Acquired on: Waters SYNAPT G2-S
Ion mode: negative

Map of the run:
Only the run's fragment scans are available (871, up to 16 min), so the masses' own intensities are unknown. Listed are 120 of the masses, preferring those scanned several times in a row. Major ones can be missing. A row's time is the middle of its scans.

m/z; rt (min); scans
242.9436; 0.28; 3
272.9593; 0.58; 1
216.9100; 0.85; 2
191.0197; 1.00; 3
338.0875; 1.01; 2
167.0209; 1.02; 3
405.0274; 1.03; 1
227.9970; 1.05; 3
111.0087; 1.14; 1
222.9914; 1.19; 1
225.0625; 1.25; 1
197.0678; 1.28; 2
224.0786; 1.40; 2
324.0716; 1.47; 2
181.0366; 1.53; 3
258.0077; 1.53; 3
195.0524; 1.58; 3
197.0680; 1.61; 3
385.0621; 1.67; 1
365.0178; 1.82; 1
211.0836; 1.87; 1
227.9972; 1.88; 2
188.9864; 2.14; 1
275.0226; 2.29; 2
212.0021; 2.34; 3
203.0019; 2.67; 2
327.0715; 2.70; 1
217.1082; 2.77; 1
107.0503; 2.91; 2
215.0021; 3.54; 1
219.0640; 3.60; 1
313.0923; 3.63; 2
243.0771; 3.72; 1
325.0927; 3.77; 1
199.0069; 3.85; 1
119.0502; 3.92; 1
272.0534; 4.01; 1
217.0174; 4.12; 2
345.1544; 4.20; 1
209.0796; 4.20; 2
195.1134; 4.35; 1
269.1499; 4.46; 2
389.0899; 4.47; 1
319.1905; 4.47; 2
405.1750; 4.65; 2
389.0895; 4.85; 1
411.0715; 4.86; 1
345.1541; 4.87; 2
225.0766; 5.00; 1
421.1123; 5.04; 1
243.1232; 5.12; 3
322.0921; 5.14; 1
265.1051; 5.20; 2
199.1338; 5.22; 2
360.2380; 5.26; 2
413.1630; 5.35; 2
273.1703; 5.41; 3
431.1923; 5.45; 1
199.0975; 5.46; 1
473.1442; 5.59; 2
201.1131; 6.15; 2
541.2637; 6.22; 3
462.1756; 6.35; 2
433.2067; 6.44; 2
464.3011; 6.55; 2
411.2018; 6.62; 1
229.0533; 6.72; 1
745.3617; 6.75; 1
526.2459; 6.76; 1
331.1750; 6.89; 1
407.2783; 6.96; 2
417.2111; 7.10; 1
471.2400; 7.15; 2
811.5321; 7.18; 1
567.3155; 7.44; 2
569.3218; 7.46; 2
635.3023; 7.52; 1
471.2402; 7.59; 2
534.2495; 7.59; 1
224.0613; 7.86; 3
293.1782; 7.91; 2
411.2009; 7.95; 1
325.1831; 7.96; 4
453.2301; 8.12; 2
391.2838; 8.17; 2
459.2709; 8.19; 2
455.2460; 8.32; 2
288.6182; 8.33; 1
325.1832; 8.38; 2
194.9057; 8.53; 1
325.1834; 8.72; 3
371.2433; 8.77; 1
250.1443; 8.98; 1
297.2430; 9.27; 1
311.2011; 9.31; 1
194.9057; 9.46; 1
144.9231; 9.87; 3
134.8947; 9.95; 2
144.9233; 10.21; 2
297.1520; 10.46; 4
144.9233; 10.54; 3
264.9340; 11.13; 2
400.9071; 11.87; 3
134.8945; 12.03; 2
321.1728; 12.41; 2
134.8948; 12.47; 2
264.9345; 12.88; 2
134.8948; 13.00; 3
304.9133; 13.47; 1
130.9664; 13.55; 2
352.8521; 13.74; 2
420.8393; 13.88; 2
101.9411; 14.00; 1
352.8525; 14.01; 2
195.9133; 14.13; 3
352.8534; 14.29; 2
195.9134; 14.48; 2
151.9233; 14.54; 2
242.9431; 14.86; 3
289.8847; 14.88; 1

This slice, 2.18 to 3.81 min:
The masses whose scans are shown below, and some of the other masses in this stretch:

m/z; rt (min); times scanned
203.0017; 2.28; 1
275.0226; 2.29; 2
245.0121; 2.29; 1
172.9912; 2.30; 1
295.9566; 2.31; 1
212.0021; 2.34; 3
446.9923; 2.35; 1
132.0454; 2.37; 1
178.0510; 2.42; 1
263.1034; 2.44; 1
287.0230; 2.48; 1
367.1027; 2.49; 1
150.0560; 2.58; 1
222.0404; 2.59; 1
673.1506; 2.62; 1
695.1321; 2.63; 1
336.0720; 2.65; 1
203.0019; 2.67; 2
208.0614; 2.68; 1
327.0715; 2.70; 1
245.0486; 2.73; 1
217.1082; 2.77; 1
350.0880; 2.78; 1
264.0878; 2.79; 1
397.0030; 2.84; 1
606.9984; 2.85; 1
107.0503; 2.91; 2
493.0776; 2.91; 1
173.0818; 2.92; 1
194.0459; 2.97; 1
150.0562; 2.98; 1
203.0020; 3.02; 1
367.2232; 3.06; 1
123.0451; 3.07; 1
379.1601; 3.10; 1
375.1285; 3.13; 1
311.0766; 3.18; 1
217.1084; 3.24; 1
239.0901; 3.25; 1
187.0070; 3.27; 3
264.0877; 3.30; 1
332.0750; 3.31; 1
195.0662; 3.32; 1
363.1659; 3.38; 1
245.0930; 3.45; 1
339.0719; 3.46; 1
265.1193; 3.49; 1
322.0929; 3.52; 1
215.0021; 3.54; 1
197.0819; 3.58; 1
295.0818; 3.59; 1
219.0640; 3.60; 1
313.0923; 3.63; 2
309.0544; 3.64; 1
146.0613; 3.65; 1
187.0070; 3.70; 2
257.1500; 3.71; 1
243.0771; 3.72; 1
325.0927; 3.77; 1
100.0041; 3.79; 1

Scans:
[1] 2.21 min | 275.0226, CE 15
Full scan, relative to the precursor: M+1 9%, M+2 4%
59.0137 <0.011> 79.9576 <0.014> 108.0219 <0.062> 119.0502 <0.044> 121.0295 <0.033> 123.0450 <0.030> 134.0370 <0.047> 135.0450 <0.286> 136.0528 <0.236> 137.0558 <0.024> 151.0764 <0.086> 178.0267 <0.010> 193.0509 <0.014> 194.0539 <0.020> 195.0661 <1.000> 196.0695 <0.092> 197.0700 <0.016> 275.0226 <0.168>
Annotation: [M-H]- of C10H12O7S. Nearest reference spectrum Dihydro-ferulic acid sulfate, COc1cc(CCC(=O)O)ccc1OS(=O)(=O)O; the fit is partial, so an isomer is as likely.
Peak formulas, by exact mass:
- 275.0226 C10H11O7S- precursor
- 195.0661 C10H11O4- (SO3 lost)
- 151.0764 C9H11O2-
- 135.0450 C8H7O2-
- 123.0450 C7H7O2-
- 59.0137 C2H3O2-

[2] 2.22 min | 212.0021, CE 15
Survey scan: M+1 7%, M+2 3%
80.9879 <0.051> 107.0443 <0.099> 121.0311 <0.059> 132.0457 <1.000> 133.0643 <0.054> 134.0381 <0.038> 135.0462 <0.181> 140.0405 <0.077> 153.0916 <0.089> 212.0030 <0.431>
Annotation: C8H6NO4S-; most likely C8H7NO4S as [M-H]-. No structure assigned.
Structure candidates for C8H7NO4S [M-H]-, most likely first:
- Indoxyl sulfate, O=S(=O)(O)Oc1c[nH]c2ccccc12 (0.34)
- none of these (0.66)
Peak formulas, by exact mass:
- 212.0030 C8H6NO4S- precursor
- 132.0457 C8H6NO- (SO3 lost)

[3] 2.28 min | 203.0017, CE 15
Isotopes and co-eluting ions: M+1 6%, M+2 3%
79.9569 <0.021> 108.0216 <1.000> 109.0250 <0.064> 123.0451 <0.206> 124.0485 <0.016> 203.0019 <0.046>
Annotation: C7H7O5S-; most likely C7H8O5S as [M-H]-. No structure assigned.
Structure candidates for C7H8O5S [M-H]-, most likely first:
- 2-Methoxyphenol sulfate, COc1ccccc1OS(=O)(=O)O (0.12)
- 3-Methoxyphenol sulfate, COc1cccc(OS(=O)(=O)O)c1 (0.03)
- none of these (0.85)
Peak formulas, by exact mass:
- 203.0019 C7H7O5S- precursor
- 123.0451 C7H7O2- (SO3 lost)

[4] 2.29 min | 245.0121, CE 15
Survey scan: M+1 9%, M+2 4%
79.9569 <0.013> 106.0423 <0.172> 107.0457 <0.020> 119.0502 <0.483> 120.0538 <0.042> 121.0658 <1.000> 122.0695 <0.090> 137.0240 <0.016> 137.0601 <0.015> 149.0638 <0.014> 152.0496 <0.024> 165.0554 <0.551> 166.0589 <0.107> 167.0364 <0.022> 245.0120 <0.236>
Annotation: [M-H]- of 3-(3-Hydroxyphenyl)propionic acid sulfate (C9H10O6S); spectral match. O=C(O)CCc1cccc(OS(=O)(=O)O)c1.
Peak formulas, by exact mass:
- 245.0120 C9H9O6S- precursor
- 165.0554 C9H9O3- (piece *Oc1cccc(CCC(=O)O)c1)
- 121.0658 C8H9O-
- 119.0502 C8H7O-

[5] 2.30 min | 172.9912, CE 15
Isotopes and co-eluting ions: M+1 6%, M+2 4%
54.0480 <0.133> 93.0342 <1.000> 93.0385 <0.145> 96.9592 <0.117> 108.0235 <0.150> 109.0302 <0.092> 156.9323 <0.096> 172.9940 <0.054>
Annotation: C6H5O4S-; most likely C6H6O4S as [M-H]-. No structure assigned. Likely class: Organic sulfuric acids and derivatives.
Structure candidates for C6H6O4S [M-H]-, most likely first:
- O-phenolsulfonic acid, O=S(=O)(O)c1ccccc1O (0.43)
- Phenylsulfate, O=S(=O)(O)Oc1ccccc1 (0.15)
- (3-hydroxyphenyl) hydrogen sulfite, O=S(O)Oc1cccc(O)c1 (0.06)
- none of these (0.36)
Peak formulas, by exact mass:
- 109.0302 C6H5O2- (O2S lost)
- 96.9592 HO4S- (C6H4 lost)
- 93.0342 C6H5O- (SO3 lost)

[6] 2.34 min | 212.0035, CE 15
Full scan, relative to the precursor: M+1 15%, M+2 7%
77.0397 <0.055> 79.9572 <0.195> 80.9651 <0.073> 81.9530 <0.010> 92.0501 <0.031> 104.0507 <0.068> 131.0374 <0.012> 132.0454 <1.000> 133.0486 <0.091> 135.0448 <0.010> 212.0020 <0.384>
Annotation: Composition C8H6NO4S-; not identified further.
Peak formulas, by exact mass:
- 212.0020 C8H6NO4S- precursor
- 132.0454 C8H6NO- (SO3 lost)
- 104.0507 C7H6N-
- 80.9651 HO3S-
- 77.0397 C6H5-

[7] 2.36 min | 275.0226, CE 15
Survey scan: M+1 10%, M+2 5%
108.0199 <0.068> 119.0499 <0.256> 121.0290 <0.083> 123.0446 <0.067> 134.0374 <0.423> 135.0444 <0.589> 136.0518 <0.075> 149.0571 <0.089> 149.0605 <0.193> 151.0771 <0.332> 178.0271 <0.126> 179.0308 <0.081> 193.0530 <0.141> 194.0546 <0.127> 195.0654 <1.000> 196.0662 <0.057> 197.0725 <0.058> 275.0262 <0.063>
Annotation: Tentatively Dihydro-ferulic acid sulfate, COc1cc(CCC(=O)O)ccc1OS(=O)(=O)O or a related isomer (C10H12O7S, [M-H]-).
Structure candidates for C10H12O7S [M-H]-, most likely first:
- Dihydro-ferulic acid sulfate, COc1cc(CCC(=O)O)ccc1OS(=O)(=O)O (0.23)
- COc1ccc(CCC(=O)O)cc1OS(=O)(=O)O (0.09)
- none of these (0.68)
Peak formulas, by exact mass:
- 195.0654 C10H11O4- (SO3 lost)
- 151.0771 C9H11O2-
- 149.0605 C9H9O2-
- 135.0444 C8H7O2-
- 123.0446 C7H7O2-
- 121.0290 C7H5O2-
- 119.0499 C8H7O-

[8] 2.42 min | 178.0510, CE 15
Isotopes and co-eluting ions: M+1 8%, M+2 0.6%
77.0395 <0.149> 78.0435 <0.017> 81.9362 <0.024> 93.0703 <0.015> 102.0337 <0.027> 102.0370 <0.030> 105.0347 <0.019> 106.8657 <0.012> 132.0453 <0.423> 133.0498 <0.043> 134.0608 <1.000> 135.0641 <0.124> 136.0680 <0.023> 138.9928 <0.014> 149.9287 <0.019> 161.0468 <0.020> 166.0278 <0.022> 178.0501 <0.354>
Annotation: Composition C9H8NO3-; not identified further.
Peak formulas, by exact mass:
- 178.0501 C9H8NO3- precursor
- 134.0608 C8H8NO- (CO2 lost)
- 132.0453 C8H6NO- (CH2O2 lost)
- 77.0395 C6H5-

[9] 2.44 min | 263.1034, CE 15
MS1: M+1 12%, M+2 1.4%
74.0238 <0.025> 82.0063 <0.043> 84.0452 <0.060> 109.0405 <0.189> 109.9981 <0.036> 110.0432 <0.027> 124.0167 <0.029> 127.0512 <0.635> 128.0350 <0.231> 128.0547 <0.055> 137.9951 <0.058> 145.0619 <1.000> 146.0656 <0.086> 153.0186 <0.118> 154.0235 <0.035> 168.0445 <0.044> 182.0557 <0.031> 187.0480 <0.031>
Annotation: C13H16N2O4, [M-H]-: Phenylacetylglutamine or an isomer (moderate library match). N=C(O)CCC(N=C(O)Cc1ccccc1)C(=O)O.
Peak formulas, by exact mass:
- 145.0619 C5H9N2O3-
- 128.0350 C5H6NO3-
- 127.0512 C5H7N2O2-
- 109.0405 C5H5N2O-
- 84.0452 C4H6NO-
- 74.0238 C2H4NO2-

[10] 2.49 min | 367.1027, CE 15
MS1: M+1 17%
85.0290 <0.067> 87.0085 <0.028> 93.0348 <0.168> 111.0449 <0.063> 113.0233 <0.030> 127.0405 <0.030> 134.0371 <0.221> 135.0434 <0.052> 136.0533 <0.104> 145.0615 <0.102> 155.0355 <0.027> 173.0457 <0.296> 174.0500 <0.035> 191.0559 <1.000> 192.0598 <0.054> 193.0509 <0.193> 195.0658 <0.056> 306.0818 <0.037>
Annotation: Tentative: 3-O-Feruloylquinic acid (C17H20O9, [M-H]-), COc1cc(C=CC(=O)OC2CC(O)(C(=O)O)CC(O)C2O)ccc1O, or a close isomer.
Peak formulas, by exact mass:
- 193.0509 C10H9O4-
- 191.0559 C7H11O6-
- 173.0457 C7H9O5-
- 155.0355 C7H7O4-
- 127.0405 C6H7O3-
- 113.0233 C5H5O3-
- 111.0449 C6H7O2-
- 93.0348 C6H5O-
- 87.0085 C3H3O3-
- 85.0290 C4H5O2-

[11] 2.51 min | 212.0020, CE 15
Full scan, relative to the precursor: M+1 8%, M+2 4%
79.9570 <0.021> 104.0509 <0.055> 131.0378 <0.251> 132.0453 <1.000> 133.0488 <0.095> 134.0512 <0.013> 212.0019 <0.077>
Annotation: [M-H]- of C8H7NO4S; best candidate, uncertain: Indoxyl sulfate, O=S(=O)(O)Oc1c[nH]c2ccccc12.
Structure candidates for C8H7NO4S [M-H]-, most likely first:
- Indoxyl sulfate, O=S(=O)(O)Oc1c[nH]c2ccccc12 (0.56)
- none of these (0.44)
Peak formulas, by exact mass:
- 212.0019 C8H6NO4S- precursor
- 132.0453 C8H6NO- (SO3 lost)
- 104.0509 C7H6N-

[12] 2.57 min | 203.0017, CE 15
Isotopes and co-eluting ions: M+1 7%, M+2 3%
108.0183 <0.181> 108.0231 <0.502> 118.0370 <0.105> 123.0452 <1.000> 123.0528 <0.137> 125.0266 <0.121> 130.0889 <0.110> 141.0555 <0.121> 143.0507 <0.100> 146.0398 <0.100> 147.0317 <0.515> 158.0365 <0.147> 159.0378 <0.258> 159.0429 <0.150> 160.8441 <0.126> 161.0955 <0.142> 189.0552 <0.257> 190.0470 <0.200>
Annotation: Best ion formula, uncertain: C7H7O5S-. Much of the strong signal is not assigned to this ion.

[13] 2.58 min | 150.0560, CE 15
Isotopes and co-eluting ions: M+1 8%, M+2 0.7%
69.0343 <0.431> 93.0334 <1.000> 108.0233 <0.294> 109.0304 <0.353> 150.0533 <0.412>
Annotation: C8H8NO2-; most likely C8H9NO2 as [M-H]-. No structure assigned.
Structure candidates for C8H9NO2 [M-H]-, most likely first:
- 1-aci-nitro-2-(phenyl)ethane, [O-][N+](O)=CCc1ccccc1 (0.11)
- N-methyloxepine-3-carboxamide, CNC(=O)C1=COC=CC=C1 (0.03)
- 3-Methoxybenzamide, COc1cccc(C(N)=O)c1 (0.03)
- none of these (0.83)
Peak formulas, by exact mass:
- 109.0304 C6H5O2- (C2H3N lost)
- 93.0334 C6H5O- (C2H3NO lost)
- 69.0343 C4H5O- (C4H3NO lost)

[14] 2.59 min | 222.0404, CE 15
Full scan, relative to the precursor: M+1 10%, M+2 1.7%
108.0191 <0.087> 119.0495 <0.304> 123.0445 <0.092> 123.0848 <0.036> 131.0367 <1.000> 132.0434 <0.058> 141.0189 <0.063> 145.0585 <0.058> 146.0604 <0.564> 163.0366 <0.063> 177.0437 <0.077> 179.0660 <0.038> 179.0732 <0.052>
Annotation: Level 4: C10H9NO5 | [M-H]-.
Peak formulas, by exact mass:
- 141.0189 C6H5O4- (C4H3NO lost)
- 123.0445 C7H7O2- (C3HNO3 lost)
- 119.0495 C8H7O-

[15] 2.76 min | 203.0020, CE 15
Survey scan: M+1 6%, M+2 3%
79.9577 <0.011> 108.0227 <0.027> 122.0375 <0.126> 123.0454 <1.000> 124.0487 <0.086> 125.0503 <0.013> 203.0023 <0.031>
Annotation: C7H7O5S-; most likely C7H8O5S as [M-H]-. No structure assigned.
Structure candidates for C7H8O5S [M-H]-, most likely first:
- 2-Methoxyphenol sulfate, COc1ccccc1OS(=O)(=O)O (0.26)
- 3-Methoxyphenol sulfate, COc1cccc(OS(=O)(=O)O)c1 (0.07)
- none of these (0.67)
Peak formulas, by exact mass:
- 203.0023 C7H7O5S- precursor
- 123.0454 C7H7O2- (SO3 lost)

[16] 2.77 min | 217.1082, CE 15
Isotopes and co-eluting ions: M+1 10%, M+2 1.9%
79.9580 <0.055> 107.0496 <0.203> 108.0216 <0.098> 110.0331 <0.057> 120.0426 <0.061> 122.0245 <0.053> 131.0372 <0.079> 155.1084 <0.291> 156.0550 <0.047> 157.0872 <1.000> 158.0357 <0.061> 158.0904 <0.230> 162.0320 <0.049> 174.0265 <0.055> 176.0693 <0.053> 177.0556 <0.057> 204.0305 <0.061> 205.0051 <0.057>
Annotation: Composition C10H17O5-; not identified further.
Peak formulas, by exact mass:
- 157.0872 C8H13O3- (C2H4O2 lost)
- 155.1084 C9H15O2- (CH2O3 lost)
- 107.0496 C7H7O-

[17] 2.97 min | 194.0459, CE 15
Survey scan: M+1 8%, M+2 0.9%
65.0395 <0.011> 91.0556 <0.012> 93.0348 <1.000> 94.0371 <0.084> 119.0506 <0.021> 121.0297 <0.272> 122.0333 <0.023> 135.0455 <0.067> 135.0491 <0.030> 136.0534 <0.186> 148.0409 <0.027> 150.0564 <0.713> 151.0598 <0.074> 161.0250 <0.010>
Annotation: Composition C9H8NO4-; not identified further.
Peak formulas, by exact mass:
- 150.0564 C8H8NO2- (CO2 lost)
- 135.0455 C8H7O2- (CHNO2 lost)
- 121.0297 C7H5O2- (C2H3NO2 lost)
- 93.0348 C6H5O-

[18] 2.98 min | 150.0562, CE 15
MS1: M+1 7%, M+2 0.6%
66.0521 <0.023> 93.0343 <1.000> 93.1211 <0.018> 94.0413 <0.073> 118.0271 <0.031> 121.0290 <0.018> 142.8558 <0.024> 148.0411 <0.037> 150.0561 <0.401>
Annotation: Composition C8H8NO2-; not identified further.
Peak formulas, by exact mass:
- 150.0561 C8H8NO2- precursor
- 93.0343 C6H5O- (C2H3NO lost)

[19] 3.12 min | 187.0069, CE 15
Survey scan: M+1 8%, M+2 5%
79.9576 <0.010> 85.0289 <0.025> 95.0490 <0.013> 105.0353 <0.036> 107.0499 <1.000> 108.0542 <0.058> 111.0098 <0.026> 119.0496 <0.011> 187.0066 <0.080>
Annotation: Likely p-Cresol sulfate, Cc1ccc(OS(=O)(=O)O)cc1 (C7H8O4S, [M-H]-). Likely class: Organic sulfuric acids and derivatives.
Structure candidates for C7H8O4S [M-H]-, most likely first:
- p-Cresol sulfate, Cc1ccc(OS(=O)(=O)O)cc1 (0.84)
- none of these (0.16)
Peak formulas, by exact mass:
- 187.0066 C7H7O4S- precursor
- 107.0499 C7H7O- (piece *Oc1ccc(C)cc1)

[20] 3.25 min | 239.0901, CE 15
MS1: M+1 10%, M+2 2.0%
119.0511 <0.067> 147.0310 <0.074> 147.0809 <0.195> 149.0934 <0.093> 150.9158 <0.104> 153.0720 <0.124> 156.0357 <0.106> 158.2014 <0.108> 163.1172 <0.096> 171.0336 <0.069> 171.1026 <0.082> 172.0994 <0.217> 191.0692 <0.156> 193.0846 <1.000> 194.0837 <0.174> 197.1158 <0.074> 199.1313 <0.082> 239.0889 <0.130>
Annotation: Composition C10H16NaO5-; not identified further. This ion alone may not settle the call.
Peak formulas, by exact mass:
- 239.0889 C10H16NaO5- precursor
- 193.0846 C9H14NaO3- (CH2O2 lost)
- 191.0692 C9H12NaO3- (CH4O2 lost)
- 171.1026 C9H15O3- (CHNaO2 lost)
- 149.0934 C8H14NaO- (C2H2O4 lost)
- 147.0809 C10H11O-
- 147.0310 C5H7O5- (C5H9Na lost)
- 119.0511 C8H7O-

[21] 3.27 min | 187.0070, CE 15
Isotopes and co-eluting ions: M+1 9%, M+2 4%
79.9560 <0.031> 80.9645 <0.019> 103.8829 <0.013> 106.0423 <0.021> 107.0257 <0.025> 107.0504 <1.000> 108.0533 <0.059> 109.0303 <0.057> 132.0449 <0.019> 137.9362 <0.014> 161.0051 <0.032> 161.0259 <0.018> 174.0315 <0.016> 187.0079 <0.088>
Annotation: Likely p-Cresol sulfate, Cc1ccc(OS(=O)(=O)O)cc1 (C7H8O4S, [M-H]-).
Structure candidates for C7H8O4S [M-H]-, most likely first:
- p-Cresol sulfate, Cc1ccc(OS(=O)(=O)O)cc1 (0.83)
- none of these (0.17)
Peak formulas, by exact mass:
- 187.0079 C7H7O4S- precursor
- 109.0303 C6H5O2- (CH2O2S lost)
- 107.0504 C7H7O- (piece *Oc1ccc(C)cc1)

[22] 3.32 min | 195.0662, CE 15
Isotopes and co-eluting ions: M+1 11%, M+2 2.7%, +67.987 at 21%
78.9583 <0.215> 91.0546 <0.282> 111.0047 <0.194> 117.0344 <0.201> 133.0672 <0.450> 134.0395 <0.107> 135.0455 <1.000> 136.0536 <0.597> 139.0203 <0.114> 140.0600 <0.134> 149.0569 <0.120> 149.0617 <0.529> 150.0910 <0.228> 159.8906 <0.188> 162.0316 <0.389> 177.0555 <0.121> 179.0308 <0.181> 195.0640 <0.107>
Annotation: Composition C10H11O4-; not identified further.
Peak formulas, by exact mass:
- 195.0640 C10H11O4- precursor
- 177.0555 C10H9O3- (H2O lost)
- 149.0617 C9H9O2- (CH2O2 lost)
- 135.0455 C8H7O2- (C2H4O2 lost)
- 133.0672 C9H9O- (CH2O3 lost)
- 117.0344 C8H5O- (C2H6O3 lost)
- 91.0546 C7H7-

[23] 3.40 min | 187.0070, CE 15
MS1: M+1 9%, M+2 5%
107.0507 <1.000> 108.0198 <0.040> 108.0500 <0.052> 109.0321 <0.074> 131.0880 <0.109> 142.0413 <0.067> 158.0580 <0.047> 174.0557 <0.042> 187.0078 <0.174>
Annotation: [M-H]- of C7H8O4S; best candidate, uncertain: p-Cresol sulfate, Cc1ccc(OS(=O)(=O)O)cc1. This scan alone may not settle the call.
Structure candidates for C7H8O4S [M-H]-, most likely first:
- p-Cresol sulfate, Cc1ccc(OS(=O)(=O)O)cc1 (0.53)
- o-cresol sulfate, Cc1ccccc1OS(=O)(=O)O (0.06)
- (3-methylphenyl) hydrogen sulfate, Cc1cccc(OS(=O)(=O)O)c1 (0.03)
- none of these (0.38)
Peak formulas, by exact mass:
- 187.0078 C7H7O4S- precursor
- 107.0507 C7H7O- (SO3 lost)

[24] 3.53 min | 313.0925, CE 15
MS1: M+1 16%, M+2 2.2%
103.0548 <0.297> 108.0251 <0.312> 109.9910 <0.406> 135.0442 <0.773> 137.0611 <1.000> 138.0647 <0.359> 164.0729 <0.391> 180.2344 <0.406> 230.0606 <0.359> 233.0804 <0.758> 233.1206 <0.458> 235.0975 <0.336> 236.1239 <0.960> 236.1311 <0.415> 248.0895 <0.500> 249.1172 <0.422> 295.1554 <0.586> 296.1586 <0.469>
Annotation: Best ion formula, uncertain: C14H17O8-. Much of the strong signal is not assigned to this ion.

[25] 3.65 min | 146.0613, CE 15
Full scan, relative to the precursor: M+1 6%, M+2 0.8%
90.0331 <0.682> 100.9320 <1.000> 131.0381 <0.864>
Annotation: Best ion formula, uncertain: C9H8NO-. Much of the strong signal is not assigned to this ion.

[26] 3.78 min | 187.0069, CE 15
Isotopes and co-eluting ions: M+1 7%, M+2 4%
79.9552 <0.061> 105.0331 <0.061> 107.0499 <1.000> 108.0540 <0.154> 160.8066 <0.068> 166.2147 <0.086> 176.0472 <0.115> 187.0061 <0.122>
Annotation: Likely p-Cresol sulfate, Cc1ccc(OS(=O)(=O)O)cc1 (C7H8O4S, [M-H]-). Likely class: Organic sulfuric acids and derivatives. This scan alone may not settle the call.
Structure candidates for C7H8O4S [M-H]-, most likely first:
- p-Cresol sulfate, Cc1ccc(OS(=O)(=O)O)cc1 (0.78)
- none of these (0.22)
Peak formulas, by exact mass:
- 187.0061 C7H7O4S- precursor
- 107.0499 C7H7O- (piece *Oc1ccc(C)cc1)

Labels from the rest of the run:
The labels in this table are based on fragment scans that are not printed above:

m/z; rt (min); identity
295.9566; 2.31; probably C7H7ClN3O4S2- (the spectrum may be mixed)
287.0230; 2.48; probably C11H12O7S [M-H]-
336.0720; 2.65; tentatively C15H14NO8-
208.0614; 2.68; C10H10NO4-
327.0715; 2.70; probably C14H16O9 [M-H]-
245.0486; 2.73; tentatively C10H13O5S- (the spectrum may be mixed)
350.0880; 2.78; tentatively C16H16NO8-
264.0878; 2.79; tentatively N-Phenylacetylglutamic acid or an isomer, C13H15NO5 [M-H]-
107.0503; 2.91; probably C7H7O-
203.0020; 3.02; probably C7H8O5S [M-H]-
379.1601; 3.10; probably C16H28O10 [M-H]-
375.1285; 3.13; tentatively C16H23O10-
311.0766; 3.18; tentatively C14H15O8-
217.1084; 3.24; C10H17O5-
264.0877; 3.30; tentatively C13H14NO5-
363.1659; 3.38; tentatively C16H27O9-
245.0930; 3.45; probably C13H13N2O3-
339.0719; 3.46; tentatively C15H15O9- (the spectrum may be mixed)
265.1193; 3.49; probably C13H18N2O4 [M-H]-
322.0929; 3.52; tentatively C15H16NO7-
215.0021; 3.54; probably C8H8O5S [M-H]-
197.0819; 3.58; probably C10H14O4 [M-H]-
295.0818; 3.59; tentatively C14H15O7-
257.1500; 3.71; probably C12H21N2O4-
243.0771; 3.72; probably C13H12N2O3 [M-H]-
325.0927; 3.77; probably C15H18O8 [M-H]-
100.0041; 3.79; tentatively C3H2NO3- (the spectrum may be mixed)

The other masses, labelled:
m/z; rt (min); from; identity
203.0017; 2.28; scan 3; probably C7H8O5S [M-H]-
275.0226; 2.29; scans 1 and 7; tentatively Dihydro-ferulic acid sulfate or an isomer, C10H12O7S [M-H]-
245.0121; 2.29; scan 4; putatively 3-(3-Hydroxyphenyl)propionic acid sulfate, C9H10O6S [M-H]-
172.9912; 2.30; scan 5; probably C6H6O4S [M-H]-
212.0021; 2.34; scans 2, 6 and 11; tentatively Indoxyl sulfate, C8H7NO4S [M-H]-
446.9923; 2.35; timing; probably [2M+Na-2H]- of the molecule that gives 212.0021 (tentatively Indoxyl sulfate)
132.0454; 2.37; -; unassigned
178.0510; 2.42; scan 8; C9H8NO3-
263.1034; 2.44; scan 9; tentatively Phenylacetylglutamine or an isomer, C13H16N2O4 [M-H]-
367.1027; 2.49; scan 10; tentatively 3-O-Feruloylquinic acid or an isomer, C17H20O9 [M-H]-
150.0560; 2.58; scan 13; probably C8H9NO2 [M-H]-
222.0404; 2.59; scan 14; probably C10H9NO5 [M-H]-
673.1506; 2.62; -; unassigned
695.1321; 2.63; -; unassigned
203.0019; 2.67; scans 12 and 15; probably C7H8O5S [M-H]-
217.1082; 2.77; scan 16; C10H17O5-
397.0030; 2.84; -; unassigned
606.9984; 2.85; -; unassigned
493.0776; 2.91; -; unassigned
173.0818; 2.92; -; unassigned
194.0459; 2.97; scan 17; C9H8NO4-
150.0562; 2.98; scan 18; C8H8NO2-
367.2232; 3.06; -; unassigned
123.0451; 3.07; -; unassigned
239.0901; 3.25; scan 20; probably C10H16NaO5-
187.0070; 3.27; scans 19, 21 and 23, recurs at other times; likely p-Cresol sulfate, C7H8O4S [M-H]- (perhaps background, or a peak's tail)
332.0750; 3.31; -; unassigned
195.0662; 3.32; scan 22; C10H11O4-
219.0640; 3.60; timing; probably [M+Na-2H]- of the molecule that gives 197.0819 (C10H14O4)
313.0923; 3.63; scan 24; tentatively C14H17O8- (the spectrum may be mixed)
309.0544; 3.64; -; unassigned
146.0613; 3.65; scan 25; tentatively C9H8NO- (the spectrum may be mixed)
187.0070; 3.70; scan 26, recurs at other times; likely p-Cresol sulfate, C7H8O4S [M-H]- (perhaps background, or a peak's tail)

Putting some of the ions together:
- At 2.34 min, 2 masses probably come from one molecule, tentatively Indoxyl sulfate (C8H7NO4S): 212.0021 [M-H]- and 446.9923 [2M+Na-2H]-.
- At 3.58 min, 2 masses probably come from one molecule, C10H14O4: 197.0819 [M-H]- and 219.0640 [M+Na-2H]-.